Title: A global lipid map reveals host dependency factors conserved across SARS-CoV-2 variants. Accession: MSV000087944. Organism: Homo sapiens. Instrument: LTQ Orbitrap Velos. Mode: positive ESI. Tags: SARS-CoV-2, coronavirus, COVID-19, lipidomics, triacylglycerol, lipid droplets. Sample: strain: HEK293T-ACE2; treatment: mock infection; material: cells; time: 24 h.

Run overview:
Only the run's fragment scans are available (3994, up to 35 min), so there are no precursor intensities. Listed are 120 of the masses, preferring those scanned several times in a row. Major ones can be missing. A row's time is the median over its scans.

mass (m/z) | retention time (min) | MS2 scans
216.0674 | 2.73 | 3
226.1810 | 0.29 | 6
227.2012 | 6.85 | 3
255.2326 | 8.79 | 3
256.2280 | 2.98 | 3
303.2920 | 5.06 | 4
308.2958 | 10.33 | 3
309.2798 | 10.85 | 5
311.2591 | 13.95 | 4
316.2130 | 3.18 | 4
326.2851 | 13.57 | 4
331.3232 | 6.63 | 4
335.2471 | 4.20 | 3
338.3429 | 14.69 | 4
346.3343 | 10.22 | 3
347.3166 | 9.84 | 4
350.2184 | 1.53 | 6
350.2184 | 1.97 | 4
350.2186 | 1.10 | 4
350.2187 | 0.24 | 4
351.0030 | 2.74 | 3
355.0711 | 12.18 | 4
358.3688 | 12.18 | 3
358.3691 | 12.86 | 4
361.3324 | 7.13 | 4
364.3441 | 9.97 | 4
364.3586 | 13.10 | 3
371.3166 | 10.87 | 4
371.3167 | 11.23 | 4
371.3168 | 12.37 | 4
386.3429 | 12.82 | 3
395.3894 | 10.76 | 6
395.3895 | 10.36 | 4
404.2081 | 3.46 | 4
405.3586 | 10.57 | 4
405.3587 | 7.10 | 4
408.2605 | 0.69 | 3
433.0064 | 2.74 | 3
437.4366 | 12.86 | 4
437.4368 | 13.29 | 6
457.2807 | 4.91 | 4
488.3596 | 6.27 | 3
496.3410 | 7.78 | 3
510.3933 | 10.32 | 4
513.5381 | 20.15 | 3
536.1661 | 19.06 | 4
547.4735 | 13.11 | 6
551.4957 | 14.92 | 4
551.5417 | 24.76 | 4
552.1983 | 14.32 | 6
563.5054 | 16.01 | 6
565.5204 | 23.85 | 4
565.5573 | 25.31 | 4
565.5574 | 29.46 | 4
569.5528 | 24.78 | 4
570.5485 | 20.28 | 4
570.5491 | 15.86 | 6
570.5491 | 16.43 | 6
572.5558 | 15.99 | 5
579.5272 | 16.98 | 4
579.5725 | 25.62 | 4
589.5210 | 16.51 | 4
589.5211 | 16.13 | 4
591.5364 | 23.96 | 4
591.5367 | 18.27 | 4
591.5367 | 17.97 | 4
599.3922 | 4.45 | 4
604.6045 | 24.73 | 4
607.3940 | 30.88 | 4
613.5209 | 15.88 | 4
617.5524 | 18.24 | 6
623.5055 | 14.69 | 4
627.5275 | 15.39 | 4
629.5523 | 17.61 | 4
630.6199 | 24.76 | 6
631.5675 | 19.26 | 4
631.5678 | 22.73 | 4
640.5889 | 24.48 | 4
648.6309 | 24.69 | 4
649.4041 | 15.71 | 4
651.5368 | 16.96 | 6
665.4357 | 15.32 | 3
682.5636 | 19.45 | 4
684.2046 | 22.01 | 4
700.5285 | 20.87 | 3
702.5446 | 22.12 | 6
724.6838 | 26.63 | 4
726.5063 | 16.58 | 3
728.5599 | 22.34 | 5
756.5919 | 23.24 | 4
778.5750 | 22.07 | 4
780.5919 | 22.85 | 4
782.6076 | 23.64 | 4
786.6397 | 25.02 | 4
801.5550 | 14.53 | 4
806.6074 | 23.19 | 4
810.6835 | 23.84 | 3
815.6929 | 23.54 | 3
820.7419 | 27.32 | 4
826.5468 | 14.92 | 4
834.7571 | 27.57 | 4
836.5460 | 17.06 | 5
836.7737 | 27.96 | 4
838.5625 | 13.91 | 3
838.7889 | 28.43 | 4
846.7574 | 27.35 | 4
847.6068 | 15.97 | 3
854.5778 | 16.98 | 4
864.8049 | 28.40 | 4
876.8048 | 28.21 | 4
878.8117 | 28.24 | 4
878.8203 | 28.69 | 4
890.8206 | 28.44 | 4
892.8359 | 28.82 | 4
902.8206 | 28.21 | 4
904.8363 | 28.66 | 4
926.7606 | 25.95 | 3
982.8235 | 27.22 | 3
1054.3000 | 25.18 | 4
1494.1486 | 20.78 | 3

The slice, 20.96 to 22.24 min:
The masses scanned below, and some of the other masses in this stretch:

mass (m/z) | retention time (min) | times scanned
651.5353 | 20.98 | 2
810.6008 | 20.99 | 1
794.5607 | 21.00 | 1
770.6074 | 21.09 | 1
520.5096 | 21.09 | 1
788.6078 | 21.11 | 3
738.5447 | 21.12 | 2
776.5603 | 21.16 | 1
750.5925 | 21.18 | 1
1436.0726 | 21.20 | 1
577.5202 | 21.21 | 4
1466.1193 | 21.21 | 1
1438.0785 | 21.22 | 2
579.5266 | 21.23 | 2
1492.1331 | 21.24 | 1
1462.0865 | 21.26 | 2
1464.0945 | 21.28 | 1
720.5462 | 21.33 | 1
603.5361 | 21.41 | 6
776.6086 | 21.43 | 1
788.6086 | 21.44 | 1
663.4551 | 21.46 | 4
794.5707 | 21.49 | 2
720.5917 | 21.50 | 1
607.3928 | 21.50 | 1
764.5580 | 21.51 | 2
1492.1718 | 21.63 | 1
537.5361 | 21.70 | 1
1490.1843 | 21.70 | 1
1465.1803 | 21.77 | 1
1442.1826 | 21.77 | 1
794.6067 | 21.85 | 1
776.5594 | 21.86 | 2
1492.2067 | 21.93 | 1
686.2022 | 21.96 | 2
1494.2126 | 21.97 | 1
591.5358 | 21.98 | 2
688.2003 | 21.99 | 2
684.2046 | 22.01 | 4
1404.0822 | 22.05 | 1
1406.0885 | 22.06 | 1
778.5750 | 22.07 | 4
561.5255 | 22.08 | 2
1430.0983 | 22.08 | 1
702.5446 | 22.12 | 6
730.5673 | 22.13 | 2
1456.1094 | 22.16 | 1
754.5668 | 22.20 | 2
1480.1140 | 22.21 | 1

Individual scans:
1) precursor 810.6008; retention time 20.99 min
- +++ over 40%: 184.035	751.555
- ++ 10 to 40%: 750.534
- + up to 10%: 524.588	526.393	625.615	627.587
Tentative composition C46H85NO8P+. A better scan would help confirm this.

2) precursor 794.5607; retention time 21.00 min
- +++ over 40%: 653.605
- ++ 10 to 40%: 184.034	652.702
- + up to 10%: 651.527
Tentative composition C45H79NO8P+. The selected precursor is its M+2 isotope peak.

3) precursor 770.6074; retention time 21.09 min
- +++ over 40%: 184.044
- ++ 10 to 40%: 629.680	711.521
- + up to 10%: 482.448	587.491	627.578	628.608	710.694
Tentative composition C44H85NO7P+.

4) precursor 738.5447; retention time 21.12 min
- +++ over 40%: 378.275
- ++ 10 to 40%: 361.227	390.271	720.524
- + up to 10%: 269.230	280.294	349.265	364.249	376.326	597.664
Tentative composition C42H77NO7P+.

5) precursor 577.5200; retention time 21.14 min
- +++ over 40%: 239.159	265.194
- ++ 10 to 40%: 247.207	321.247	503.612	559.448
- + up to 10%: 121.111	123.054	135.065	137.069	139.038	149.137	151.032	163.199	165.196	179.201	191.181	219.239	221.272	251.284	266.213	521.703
Tentative composition C37H69O4+. A better scan would help confirm this.

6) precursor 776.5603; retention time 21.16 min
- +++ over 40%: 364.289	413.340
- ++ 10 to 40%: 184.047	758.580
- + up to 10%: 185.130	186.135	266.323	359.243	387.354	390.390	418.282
Tentative composition C45H79NO7P+. A better scan would help confirm this.

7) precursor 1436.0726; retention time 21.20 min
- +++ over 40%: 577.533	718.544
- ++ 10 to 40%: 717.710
Tentative composition C78H153N2O16P2+. Another ion of the same compound would help confirm this. Much of the strong signal is not assigned to this ion.

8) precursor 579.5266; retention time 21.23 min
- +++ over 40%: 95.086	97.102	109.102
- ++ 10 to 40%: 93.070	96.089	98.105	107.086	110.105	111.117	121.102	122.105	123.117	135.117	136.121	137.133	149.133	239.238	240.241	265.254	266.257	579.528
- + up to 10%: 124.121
Tentative composition C37H69O4+.

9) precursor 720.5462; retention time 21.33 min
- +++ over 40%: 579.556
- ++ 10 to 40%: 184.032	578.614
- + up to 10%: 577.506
Tentative composition C39H77NO8P+. The selected precursor is its M+2 isotope peak.

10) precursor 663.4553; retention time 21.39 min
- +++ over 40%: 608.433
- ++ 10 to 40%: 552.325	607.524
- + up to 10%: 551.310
Composition C42H64O4P+; not identified further. A better scan would help confirm this.

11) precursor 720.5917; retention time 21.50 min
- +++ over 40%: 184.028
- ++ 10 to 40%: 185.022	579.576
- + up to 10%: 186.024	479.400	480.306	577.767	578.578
Tentative composition C40H83NO7P+. Another ion of the same compound would help confirm this.

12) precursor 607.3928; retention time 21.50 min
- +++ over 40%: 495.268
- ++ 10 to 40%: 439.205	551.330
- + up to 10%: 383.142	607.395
Ion C38H56O4P+, likely [M+H]+ of C38H55O4P; structure open. Likely class: Organic phosphoric acids and derivatives.
Ranked candidates for C38H55O4P [M+H]+: CC(C)(C)c1ccc(OP(=O)(Oc2ccc(C(C)(C)C)cc2C(C)(C)C)Oc2ccc(C(C)(C)C)cc2C(C)(C)C)cc1 (in silico) 0.16; (2-tert-butylphenyl) bis(2,4-ditert-butylphenyl) phosphate, CC(C)(C)c1ccc(OP(=O)(Oc2ccccc2C(C)(C)C)Oc2ccc(C(C)(C)C)cc2C(C)(C)C)c(C(C)(C)C)c1 0.04; something else 0.80
Peak formulas, by exact mass: 607.395 precursor; 551.330 C34H48O4P+ (loss of C4H8); 495.268 C30H40O4P+ (loss of C8H16); 439.205 C26H32O4P+ (loss of C12H24)

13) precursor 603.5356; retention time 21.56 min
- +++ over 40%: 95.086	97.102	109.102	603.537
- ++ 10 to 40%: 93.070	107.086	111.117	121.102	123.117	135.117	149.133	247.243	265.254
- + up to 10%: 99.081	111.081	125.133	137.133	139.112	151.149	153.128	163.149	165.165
Ion C39H71O4+, likely [M+H-H2O]+ of C39H72O5; structure open. Likely class: Glycerolipids.
Peak formulas, by exact mass: 603.537 precursor; 265.254 C18H33O+; 247.243 C18H31+; 165.165 C12H21+; 163.149 C12H19+; 153.128 C10H17O+; 151.149 C11H19+; 149.133 C11H17+; 139.112 C9H15O+; 137.133 C10H17+; 135.117 C10H15+; 125.133 C9H17+; 123.117 C9H15+; 121.102 C9H13+; 111.117 C8H15+; 111.081 C7H11O+; 109.102 C8H13+; 107.086 C8H11+; 99.081 C6H11O+; 97.102 C7H13+; 95.086 C7H11+; 93.070 C7H9+

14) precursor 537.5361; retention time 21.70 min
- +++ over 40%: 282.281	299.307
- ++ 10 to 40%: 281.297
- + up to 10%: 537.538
[M+H]+ of C34H68N2O2; probably N-[2-(hexadecanoylamino)ethyl]hexadecanamide, CCCCCCCCCCCCCCCC(=O)NCCNC(=O)CCCCCCCCCCCCCCC or a near isomer. Likely class: Fatty Acyls.
Peak formulas, by exact mass: 537.538 precursor; 299.307 C18H39N2O+; 282.281 C18H36NO+; 281.297 C18H37N2+

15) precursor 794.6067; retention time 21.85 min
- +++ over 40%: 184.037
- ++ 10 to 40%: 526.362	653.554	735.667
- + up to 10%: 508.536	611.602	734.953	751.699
Tentatively the lipid PC O-36:2 (C44H86NO7P, [M+Na]+). A better scan would help confirm this.

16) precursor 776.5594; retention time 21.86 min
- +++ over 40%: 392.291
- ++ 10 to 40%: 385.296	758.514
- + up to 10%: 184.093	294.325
Tentative composition C45H79NO7P+. A better scan would help confirm this.

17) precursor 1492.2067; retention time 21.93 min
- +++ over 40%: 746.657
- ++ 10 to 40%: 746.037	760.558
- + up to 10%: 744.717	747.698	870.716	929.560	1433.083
Tentative composition C84H169N2O14P2+. Another ion of the same compound would help confirm this. Much of the strong signal is not assigned to this ion.

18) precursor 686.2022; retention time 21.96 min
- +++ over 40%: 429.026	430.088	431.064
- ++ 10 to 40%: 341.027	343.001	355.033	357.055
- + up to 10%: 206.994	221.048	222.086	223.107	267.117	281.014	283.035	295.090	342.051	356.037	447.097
Reads as siloxane background ion. A better scan would help confirm this.

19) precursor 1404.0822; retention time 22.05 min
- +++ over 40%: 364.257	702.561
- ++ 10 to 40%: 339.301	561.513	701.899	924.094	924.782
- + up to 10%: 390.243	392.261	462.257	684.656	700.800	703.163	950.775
Tentative composition C78H153N2O14P2+. Another ion of the same compound would help confirm this. Much of the strong signal is not assigned to this ion.

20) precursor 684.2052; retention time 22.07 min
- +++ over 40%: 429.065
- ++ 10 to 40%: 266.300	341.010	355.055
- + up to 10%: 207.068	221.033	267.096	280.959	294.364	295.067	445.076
Reads as siloxane background ion. A better scan would help confirm this.

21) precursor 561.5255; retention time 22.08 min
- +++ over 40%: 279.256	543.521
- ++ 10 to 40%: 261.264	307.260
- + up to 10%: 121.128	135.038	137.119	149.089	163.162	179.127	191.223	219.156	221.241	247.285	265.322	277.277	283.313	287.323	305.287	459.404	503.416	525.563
Tentative composition C37H69O3+. A better scan would help confirm this. Much of the strong signal is not assigned to this ion.

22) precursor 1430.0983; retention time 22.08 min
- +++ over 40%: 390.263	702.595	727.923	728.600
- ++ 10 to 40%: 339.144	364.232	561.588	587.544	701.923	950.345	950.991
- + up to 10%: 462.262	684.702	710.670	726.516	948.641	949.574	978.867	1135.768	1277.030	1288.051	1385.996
Composition C78H156N2NaO14P2+; not identified further. Another ion of the same compound would help confirm this. Much of the strong signal is not assigned to this ion.

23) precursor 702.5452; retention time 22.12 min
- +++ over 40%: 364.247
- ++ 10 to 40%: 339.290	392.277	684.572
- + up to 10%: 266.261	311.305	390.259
Composition C39H77NO7P+; not identified further.

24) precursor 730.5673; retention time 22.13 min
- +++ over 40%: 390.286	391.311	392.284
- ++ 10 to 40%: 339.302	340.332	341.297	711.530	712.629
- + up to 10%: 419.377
Tentative composition C41H79NO7P+. The selected precursor is its M+2 isotope peak.

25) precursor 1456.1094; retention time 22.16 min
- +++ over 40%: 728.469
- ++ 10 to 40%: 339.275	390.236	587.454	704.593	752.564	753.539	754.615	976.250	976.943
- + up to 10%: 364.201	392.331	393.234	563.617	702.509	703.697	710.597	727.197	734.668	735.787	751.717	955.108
Tentative composition C82H157N2O14P2+. Another ion of the same compound would help confirm this. Much of the strong signal is not assigned to this ion.

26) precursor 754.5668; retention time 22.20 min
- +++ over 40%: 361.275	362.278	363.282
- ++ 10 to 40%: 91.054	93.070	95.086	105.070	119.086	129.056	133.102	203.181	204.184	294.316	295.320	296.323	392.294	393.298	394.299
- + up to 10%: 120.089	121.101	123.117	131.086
By mass alone: 133.102 C10H13+, 131.086 C10H11+, 129.056 C6H9O3+, 123.117 C9H15+, 121.101 C9H13+, 119.086 C9H11+, 105.070 C8H9+, 95.086 C7H11+, 93.070 C7H9+, 91.054 C7H7+.

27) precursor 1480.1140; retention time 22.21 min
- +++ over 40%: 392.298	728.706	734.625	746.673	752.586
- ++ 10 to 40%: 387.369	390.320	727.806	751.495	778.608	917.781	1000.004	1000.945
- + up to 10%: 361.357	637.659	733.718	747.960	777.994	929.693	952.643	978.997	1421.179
Tentative composition C84H157N2O14P2+. Another ion of the same compound would help confirm this. Much of the strong signal is not assigned to this ion.

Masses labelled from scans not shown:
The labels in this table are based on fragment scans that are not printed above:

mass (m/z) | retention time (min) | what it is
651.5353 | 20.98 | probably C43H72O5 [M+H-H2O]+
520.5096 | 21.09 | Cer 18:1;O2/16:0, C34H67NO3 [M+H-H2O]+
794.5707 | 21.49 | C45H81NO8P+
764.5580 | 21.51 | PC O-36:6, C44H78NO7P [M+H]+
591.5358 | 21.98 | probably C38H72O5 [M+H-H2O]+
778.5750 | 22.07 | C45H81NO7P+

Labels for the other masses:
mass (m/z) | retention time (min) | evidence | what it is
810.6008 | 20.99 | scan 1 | tentatively C46H85NO8P+
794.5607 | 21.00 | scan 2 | perhaps an isotope peak of C45H79NO8P+
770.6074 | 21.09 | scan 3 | tentatively C44H85NO7P+
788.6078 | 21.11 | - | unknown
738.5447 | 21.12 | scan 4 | tentatively C42H77NO7P+
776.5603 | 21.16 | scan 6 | tentatively C45H79NO7P+
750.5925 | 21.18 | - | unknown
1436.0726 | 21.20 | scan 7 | tentatively C78H153N2O16P2+ (the spectrum may be mixed)
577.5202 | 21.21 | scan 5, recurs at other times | tentatively C37H69O4+ (perhaps background, or a peak's tail)
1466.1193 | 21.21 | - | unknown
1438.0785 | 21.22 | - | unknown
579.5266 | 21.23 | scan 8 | perhaps an isotope peak of C37H69O4+
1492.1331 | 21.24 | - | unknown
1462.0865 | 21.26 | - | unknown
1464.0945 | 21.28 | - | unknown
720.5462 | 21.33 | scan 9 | perhaps an isotope peak of C39H77NO8P+
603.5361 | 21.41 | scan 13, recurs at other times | probably C39H72O5 [M+H-H2O]+ (perhaps background, or a peak's tail)
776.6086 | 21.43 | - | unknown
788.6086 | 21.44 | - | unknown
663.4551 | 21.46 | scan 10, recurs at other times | probably C42H64O4P+ (perhaps background, or a peak's tail)
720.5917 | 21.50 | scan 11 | tentatively C40H83NO7P+
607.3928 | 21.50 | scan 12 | probably C38H55O4P [M+H]+
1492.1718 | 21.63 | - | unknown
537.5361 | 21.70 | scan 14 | likely N-[2-(hexadecanoylamino)ethyl]hexadecanamide or an isomer, C34H68N2O2 [M+H]+, usually a lab contaminant
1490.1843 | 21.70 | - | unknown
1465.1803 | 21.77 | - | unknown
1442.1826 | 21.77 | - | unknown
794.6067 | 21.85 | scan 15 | tentatively PC O-36:2, C44H86NO7P [M+Na]+
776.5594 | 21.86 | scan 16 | tentatively C45H79NO7P+
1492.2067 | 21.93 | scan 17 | tentatively C84H169N2O14P2+ (the spectrum may be mixed)
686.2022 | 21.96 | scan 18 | probably a siloxane background ion
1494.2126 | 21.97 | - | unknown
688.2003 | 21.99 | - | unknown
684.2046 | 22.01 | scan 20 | probably a siloxane background ion
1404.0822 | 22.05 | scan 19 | tentatively C78H153N2O14P2+ (the spectrum may be mixed)
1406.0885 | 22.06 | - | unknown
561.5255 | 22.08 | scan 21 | tentatively C37H69O3+ (the spectrum may be mixed)
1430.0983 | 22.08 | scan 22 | probably C78H156N2NaO14P2+ (the spectrum may be mixed)
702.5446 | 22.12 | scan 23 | probably C39H77NO7P+
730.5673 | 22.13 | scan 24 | perhaps an isotope peak of C41H79NO7P+
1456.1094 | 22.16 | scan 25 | tentatively C82H157N2O14P2+ (the spectrum may be mixed)
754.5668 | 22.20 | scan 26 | unknown
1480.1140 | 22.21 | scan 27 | tentatively C84H157N2O14P2+ (the spectrum may be mixed)